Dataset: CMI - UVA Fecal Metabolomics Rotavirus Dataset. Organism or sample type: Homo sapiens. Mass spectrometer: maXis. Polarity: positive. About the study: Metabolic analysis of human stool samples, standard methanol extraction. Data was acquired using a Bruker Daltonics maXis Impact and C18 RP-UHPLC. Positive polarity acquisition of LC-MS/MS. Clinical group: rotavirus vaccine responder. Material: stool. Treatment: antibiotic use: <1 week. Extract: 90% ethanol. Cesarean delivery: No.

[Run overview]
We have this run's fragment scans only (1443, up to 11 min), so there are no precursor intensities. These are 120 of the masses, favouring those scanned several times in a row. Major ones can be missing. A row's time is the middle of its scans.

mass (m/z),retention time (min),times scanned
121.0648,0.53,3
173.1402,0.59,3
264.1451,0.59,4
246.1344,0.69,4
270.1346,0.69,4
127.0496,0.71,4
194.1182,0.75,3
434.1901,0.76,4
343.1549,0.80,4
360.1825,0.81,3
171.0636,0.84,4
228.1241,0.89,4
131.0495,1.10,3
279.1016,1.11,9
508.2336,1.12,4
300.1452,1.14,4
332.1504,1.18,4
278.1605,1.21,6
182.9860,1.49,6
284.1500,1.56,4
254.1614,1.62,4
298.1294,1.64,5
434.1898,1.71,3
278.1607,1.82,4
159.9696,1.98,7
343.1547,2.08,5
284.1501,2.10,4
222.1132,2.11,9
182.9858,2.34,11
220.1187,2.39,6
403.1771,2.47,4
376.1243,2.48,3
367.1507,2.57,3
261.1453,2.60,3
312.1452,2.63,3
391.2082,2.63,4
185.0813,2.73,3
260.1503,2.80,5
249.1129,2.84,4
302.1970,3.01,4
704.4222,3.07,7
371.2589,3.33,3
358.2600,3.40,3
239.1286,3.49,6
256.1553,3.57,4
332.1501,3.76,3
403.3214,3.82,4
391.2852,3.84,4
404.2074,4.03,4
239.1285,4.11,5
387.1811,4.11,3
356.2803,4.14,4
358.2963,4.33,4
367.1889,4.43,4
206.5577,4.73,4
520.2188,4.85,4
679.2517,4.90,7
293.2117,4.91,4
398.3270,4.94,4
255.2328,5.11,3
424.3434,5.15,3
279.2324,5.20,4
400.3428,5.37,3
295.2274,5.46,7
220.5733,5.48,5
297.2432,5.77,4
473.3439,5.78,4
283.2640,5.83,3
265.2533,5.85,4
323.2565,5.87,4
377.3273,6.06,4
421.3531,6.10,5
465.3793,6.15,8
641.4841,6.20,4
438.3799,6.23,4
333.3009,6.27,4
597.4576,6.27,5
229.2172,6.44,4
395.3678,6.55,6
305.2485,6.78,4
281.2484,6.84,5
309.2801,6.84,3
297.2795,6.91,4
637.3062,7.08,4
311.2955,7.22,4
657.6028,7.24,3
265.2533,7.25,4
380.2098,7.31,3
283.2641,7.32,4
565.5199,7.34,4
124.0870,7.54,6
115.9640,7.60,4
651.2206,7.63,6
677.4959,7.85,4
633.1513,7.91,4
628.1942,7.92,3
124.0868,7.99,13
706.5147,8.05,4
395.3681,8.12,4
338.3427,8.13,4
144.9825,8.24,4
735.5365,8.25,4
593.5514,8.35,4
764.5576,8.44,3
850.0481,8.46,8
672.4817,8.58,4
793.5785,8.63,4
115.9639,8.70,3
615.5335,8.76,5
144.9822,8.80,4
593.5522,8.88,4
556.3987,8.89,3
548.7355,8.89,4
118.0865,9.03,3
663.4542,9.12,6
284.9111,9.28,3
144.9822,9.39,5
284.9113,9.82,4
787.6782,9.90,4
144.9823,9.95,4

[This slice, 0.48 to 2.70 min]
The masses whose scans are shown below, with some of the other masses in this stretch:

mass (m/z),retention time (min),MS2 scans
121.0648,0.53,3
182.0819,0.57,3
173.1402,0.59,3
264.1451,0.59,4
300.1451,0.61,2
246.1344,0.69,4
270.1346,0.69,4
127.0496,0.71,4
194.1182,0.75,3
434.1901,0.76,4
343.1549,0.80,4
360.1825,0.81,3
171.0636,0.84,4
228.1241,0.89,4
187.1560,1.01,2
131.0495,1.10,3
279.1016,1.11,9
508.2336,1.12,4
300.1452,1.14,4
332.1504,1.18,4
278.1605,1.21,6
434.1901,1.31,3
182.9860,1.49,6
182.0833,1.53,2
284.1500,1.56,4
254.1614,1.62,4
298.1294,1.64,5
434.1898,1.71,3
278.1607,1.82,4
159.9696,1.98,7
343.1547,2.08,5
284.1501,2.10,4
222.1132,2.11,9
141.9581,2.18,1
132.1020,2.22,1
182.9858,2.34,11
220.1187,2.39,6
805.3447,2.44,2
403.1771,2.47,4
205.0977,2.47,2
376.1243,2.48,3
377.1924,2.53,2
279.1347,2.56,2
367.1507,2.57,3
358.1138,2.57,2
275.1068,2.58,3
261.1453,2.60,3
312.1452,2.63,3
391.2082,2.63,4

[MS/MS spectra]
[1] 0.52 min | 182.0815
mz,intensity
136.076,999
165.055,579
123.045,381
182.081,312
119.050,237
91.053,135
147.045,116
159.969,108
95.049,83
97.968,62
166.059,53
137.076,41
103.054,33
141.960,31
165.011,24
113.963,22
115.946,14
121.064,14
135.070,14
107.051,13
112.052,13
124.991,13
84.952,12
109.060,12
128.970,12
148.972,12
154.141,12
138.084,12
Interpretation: Ion formula C9H12NO3+; adduct and structure open. (p = 1.00). Likely class: Carboxylic acids and derivatives.
Fragment ions:
- m/z 95.049 C6H7O+ loss of C3H5NO2
- m/z 119.050 C8H7O+ loss of CH5NO2
- m/z 123.045 C7H7O2+ loss of C2H5NO
- m/z 136.076 C8H10NO+ loss of CH2O2
- m/z 147.045 C9H7O2+ loss of H2O + NH3
- m/z 165.055 C9H9O3+ loss of NH3
- m/z 182.081 precursor

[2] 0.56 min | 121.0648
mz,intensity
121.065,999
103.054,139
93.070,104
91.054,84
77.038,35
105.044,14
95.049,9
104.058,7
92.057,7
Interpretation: Ion formula C8H9O+; adduct and structure open. (p = 1.00).
Fragment ions:
- m/z 77.038 C6H5+ loss of C2H4O
- m/z 91.054 C7H7+ loss of CH2O
- m/z 93.070 C7H9+ loss of CO
- m/z 95.049 C6H7O+ loss of C2H2
- m/z 103.054 C8H7+ loss of H2O
- m/z 121.065 precursor

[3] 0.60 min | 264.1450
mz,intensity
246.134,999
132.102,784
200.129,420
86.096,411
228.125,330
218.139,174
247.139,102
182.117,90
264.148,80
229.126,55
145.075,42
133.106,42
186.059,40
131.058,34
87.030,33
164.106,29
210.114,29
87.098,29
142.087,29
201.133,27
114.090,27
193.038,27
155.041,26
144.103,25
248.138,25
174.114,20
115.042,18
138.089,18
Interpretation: Likely formula C11H21NO6 ([M+H]+, ion C11H22NO6+). (p = 0.96). Likely class: Carboxylic acids and derivatives.
Fragment ions:
- m/z 86.096 C5H12N+ loss of C6H10O6
- m/z 132.102 C6H14NO2+ loss of C5H8O4
- m/z 182.117 C10H16NO2+
- m/z 200.129 C10H18NO3+ loss of CH2O2 + H2O
- m/z 218.139 C10H20NO4+ loss of CH2O2
- m/z 246.134 C11H20NO5+ loss of H2O
Candidates for C11H21NO6 [M+H]+, with the chance of each:
- 0.08 CC(C)CC(NCC(=O)C(O)C(O)CO)C(=O)O
- 0.03 CC(C)CC(NC1OC(CO)C(O)C1O)C(=O)O (in silico)
- 0.03 CC(C)CC(NC(=O)CC(O)C(O)CO)C(=O)O (in silico)
- 0.86 none of these

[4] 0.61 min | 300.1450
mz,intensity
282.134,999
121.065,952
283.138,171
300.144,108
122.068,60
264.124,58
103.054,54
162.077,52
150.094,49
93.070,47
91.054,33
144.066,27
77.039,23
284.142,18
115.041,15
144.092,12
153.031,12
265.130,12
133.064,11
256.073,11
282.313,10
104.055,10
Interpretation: Likely formula C14H21NO6 ([M+H]+, ion C14H22NO6+). (p = 1.00).
Fragment ions:
- m/z 93.070 C7H9+
- m/z 103.054 C8H7+ loss of C6H15NO6
- m/z 121.065 C8H9O+ loss of C6H13NO5
- m/z 162.077 C6H12NO4+ loss of C8H10O2
- m/z 264.124 C14H18NO4+ loss of 2 H2O
- m/z 282.134 C14H20NO5+ loss of H2O
- m/z 300.144 precursor
Candidates for C14H21NO6 [M+H]+, with the chance of each:
- 0.06 Oc1ccc(CCNCC2(O)OCC(O)C(O)C2O)cc1 (in silico)
- 0.05 OCC1OC(O)(CNCCc2ccc(O)cc2)C(O)C1O (in silico)
- 0.89 none of these

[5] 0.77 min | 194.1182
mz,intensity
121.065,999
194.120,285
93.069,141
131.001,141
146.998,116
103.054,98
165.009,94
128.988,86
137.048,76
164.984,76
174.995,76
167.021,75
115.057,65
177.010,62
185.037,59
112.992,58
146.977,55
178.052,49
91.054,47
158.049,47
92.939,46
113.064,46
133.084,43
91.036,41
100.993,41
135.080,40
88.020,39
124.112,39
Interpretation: Ion formula C11H16NO2+; adduct and structure open. (p = 1.00).
Fragment ions:
- m/z 91.054 C7H7+ loss of C4H9NO2
- m/z 93.069 C7H9+ loss of C4H7NO2
- m/z 103.054 C8H7+ loss of C3H9NO2
- m/z 121.065 C8H9O+ loss of C3H7NO
- m/z 194.120 precursor

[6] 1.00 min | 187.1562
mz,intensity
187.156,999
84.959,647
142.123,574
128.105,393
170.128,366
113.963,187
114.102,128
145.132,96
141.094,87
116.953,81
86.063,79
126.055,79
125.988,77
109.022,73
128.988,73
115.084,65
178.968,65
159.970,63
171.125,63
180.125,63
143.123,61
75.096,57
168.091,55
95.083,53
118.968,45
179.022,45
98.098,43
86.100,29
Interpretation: Small ions: 142.123 C8H16NO+.

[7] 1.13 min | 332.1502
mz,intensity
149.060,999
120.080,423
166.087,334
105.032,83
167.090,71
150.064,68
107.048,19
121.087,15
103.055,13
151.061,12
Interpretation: Ion formula C18H22NO5+; adduct and structure open. Another ion of the same compound would help confirm this. (p = 0.90).
Fragment ions:
- m/z 149.060 C9H9O2+ loss of C9H13NO3
- m/z 166.087 C9H12NO2+ loss of C9H10O3

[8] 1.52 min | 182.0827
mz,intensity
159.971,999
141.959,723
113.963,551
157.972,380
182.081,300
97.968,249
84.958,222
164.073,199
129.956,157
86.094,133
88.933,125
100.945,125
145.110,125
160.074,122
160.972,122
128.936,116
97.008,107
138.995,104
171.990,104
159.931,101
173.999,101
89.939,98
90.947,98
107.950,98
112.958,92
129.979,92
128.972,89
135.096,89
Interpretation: Precursor loses H2O to 164.073.

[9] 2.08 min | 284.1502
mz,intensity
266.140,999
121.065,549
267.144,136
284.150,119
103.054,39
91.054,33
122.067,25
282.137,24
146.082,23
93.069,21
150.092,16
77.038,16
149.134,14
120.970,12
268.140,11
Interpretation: Likely formula C14H21NO5 ([M+H]+, ion C14H22NO5+). (p = 0.91).
Fragment ions:
- m/z 121.065 C8H9O+ loss of C6H13NO4
- m/z 266.140 C14H20NO4+ loss of H2O
- m/z 284.150 precursor

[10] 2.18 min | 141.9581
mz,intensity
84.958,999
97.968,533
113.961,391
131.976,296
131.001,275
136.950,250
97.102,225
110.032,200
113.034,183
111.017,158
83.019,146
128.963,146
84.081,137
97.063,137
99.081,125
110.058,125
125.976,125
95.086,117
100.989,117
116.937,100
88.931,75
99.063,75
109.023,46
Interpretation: Precursor loses CO2 to 97.968.

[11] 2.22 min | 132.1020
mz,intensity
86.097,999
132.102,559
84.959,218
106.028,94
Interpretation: Likely formula C6H13NO2 ([M+H]+, ion C6H14NO2+). (p = 0.98). Likely class: Carboxylic acids and derivatives.
Fragment ions:
- m/z 86.097 C5H12N+ loss of CH2O2
- m/z 132.102 precursor
Candidates for C6H13NO2 [M+H]+, with the chance of each:
- 0.27 Isoleucine, CCC(C)C(N)C(=O)O
- 0.04 Leucine, CC(C)CC(N)C(=O)O
- 0.69 none of these

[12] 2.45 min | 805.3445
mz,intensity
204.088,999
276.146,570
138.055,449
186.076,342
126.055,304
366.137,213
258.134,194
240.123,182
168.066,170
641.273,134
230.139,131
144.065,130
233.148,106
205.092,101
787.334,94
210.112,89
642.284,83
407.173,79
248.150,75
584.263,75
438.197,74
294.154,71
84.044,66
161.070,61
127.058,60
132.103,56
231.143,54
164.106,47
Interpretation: Small ions: 168.066 C8H10NO3+, 126.055 C6H8NO2+.

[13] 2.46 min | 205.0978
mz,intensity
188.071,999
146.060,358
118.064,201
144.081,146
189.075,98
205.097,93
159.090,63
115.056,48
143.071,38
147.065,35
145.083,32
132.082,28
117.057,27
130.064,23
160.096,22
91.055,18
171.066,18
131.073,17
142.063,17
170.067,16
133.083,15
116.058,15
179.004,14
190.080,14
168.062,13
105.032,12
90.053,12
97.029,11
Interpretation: C11H12N2O2, seen as [M+H]+. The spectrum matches Tryptophan, NC(Cc1c[nH]c2ccccc12)C(=O)O (MSI level 2). Could also be O=C(O)CNCc1c[nH]c2ccccc12. Class: Indoles and derivatives.
Fragment ions:
- m/z 91.055 C7H7+ loss of C4H6N2O2
- m/z 118.064 C8H8N+ loss of C3H5NO2
- m/z 132.082 C9H10N+ loss of C2H3NO2
- m/z 144.081 C10H10N+ loss of CH3NO2
- m/z 146.060 C9H8NO+ loss of C2H5NO
- m/z 188.071 C11H10NO2+ loss of NH3
- m/z 205.097 precursor

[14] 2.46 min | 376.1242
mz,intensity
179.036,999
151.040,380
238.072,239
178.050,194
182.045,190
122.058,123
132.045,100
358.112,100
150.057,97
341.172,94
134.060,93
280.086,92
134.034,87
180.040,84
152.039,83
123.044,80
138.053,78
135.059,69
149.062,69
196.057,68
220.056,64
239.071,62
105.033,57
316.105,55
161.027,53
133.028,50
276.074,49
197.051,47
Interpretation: Likely formula C15H21NO10 ([M+H]+, ion C15H22NO10+). (p = 0.91).
Fragment ions:
- m/z 105.033 C7H5O+
- m/z 123.044 C7H7O2+
- m/z 132.045 C8H6NO+
- m/z 133.028 C8H5O2+
- m/z 134.060 C8H8NO+
- m/z 151.040 C8H7O3+
- m/z 178.050 C9H8NO3+ loss of C6H14O7
- m/z 182.045 C8H8NO4+ loss of C7H14O6
- m/z 358.112 C15H20NO9+ loss of H2O

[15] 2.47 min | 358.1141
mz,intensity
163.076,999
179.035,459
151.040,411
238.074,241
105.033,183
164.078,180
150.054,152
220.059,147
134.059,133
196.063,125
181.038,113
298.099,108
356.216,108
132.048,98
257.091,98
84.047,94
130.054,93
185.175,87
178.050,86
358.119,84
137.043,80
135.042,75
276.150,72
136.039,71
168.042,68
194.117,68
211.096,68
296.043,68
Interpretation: Ion formula C15H20NO9+; adduct and structure open. Another ion of the same compound would help confirm this. (p = 0.98).
Fragment ions:
- m/z 105.033 C7H5O+
- m/z 136.039 C7H6NO2+
- m/z 151.040 C8H7O3+
- m/z 163.076 C10H11O2+ loss of C5H9NO7
- m/z 178.050 C9H8NO3+ loss of C6H12O6
- m/z 179.035 C9H7O4+ loss of C6H13NO5
- m/z 194.117 C11H16NO2+ loss of C4H4O7
- m/z 211.096 C11H15O4+ loss of C4H5NO5

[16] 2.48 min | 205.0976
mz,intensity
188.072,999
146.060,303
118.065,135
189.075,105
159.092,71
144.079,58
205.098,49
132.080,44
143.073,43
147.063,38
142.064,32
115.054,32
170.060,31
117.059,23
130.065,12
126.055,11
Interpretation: Neutral formula C11H12N2O2 ([M+H]+); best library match Tryptophan, SMILES NC(Cc1c[nH]c2ccccc12)C(=O)O. Alternative with the same formula: O=C(O)CNCc1c[nH]c2ccccc12. Compound class: Indoles and derivatives.
Fragment ions:
- m/z 115.054 C9H7+ loss of C2H6N2O2
- m/z 118.065 C8H8N+ loss of C3H5NO2
- m/z 130.065 C9H8N+ loss of C2H5NO2
- m/z 132.080 C9H10N+ loss of C2H3NO2
- m/z 146.060 C9H8NO+ loss of C2H5NO
- m/z 159.092 C10H11N2+ loss of CH2O2
- m/z 170.060 C11H8NO+ loss of H2O + NH3
- m/z 188.072 C11H10NO2+ loss of NH3
- m/z 205.098 precursor

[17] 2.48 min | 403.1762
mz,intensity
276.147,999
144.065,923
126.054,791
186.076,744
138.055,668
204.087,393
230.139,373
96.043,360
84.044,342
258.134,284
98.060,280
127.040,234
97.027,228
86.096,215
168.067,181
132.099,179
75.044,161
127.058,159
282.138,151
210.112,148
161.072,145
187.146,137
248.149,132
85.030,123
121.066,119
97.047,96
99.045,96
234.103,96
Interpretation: Small ions: 144.065 C6H10NO3+, 98.060 C5H8NO+, 75.044 C3H7O2+.

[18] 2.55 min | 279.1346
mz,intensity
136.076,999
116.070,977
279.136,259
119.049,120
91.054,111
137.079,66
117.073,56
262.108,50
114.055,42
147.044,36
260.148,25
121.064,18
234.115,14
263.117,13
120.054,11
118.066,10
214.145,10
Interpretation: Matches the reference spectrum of tyrosyl-proline. Formula C14H18N2O4, ion [M+H]+, structure NC(Cc1ccc(O)cc1)C(=O)N1CCCC1C(=O)O. Compound class: Organic acids and derivatives / Carboxylic acids and derivatives.
Fragment ions:
- m/z 91.054 C7H7+ benzyl/tropylium
- m/z 114.055 C5H8NO2+ (piece *N1CCCC1C(=O)O)
- m/z 116.070 C5H10NO2+ (piece *N1CCCC1C(=O)O)
- m/z 119.049 C8H7O+ loss of C6H12N2O3
- m/z 136.076 C8H10NO+ tyrosine immonium
- m/z 147.044 C9H7O2+ loss of C5H12N2O2
- m/z 262.108 C14H16NO4+ loss of NH3
- m/z 279.136 precursor

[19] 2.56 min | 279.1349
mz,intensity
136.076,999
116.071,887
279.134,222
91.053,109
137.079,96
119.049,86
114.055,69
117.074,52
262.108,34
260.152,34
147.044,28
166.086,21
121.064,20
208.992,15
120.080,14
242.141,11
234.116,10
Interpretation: Neutral formula C14H18N2O4 ([M+H]+); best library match tyrosyl-proline, SMILES C(c1ccc(O)cc1)C(N)C(=O)N1CCCC1C(=O)O. Belongs to Organic acids and derivatives / Carboxylic acids and derivatives.
Fragment ions:
- m/z 114.055 C5H8NO2+ (piece *N1CCCC1C(=O)O)
- m/z 116.071 C5H10NO2+ (piece *N1CCCC1C(=O)O)
- m/z 119.049 C8H7O+ loss of C6H12N2O3
- m/z 120.080 C8H10N+ phenylalanine immonium
- m/z 121.064 C8H9O+ loss of C6H10N2O3
- m/z 136.076 C8H10NO+ tyrosine immonium
- m/z 147.044 C9H7O2+ loss of C5H12N2O2
- m/z 262.108 C14H16NO4+ loss of NH3
- m/z 279.134 precursor

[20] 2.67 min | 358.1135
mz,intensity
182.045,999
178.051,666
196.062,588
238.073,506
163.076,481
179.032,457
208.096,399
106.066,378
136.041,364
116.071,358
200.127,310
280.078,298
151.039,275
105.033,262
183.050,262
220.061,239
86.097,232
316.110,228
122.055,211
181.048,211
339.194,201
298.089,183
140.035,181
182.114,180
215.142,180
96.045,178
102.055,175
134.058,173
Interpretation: Ion formula probably C15H20NO9+. Another ion of the same compound would help confirm this.

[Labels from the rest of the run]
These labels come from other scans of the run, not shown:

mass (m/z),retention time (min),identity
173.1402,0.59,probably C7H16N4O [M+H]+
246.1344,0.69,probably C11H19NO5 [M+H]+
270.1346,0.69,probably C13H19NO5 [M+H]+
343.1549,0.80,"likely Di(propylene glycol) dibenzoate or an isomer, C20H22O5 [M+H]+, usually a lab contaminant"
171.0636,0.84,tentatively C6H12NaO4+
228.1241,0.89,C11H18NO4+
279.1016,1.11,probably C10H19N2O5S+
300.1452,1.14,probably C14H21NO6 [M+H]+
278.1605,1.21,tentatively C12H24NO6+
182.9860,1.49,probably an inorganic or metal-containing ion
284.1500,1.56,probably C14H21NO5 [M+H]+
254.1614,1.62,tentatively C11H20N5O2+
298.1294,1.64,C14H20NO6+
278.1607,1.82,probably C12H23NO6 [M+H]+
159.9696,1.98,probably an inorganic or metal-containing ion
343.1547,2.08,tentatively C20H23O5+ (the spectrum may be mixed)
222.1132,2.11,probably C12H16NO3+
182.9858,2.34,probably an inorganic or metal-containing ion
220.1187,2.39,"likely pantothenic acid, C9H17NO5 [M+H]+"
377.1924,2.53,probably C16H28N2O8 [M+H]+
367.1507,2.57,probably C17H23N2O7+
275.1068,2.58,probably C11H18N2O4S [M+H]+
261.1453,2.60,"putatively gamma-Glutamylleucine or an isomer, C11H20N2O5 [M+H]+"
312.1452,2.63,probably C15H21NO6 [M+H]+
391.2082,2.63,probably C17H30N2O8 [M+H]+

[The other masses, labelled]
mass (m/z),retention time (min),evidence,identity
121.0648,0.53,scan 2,C8H9O+
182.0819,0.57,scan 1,C9H12NO3+
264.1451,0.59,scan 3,probably C11H21NO6 [M+H]+
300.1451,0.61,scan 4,probably C14H21NO6 [M+H]+
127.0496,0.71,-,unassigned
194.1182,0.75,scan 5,C11H16NO2+
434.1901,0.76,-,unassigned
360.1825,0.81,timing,"probably [M+NH4]+ of the molecule that gives 343.1549 (likely Di(propylene glycol) dibenzoate or an isomer), usually a lab contaminant"
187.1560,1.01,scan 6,unassigned
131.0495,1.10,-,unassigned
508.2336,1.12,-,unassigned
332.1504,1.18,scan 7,probably C18H22NO5+
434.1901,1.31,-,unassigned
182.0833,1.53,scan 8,unassigned
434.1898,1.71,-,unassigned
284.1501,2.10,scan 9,probably C14H21NO5 [M+H]+
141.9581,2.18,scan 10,unassigned
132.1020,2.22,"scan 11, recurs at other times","probably C6H13NO2 [M+H]+ (perhaps background, or a peak's tail)"
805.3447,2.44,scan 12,unassigned
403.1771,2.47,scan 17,unassigned
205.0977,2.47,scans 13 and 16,"putatively Tryptophan or an isomer, C11H12N2O2 [M+H]+"
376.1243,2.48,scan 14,probably C15H21NO10 [M+H]+
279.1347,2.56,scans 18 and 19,"putatively tyrosyl-proline, C14H18N2O4 [M+H]+"
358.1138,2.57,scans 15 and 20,probably C15H20NO9+

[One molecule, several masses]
- At 0.80 min, 2 masses probably come from one molecule, likely Di(propylene glycol) dibenzoate or an isomer (C20H22O5), usually a lab contaminant: 343.1549 [M+H]+ and 360.1825 [M+NH4]+.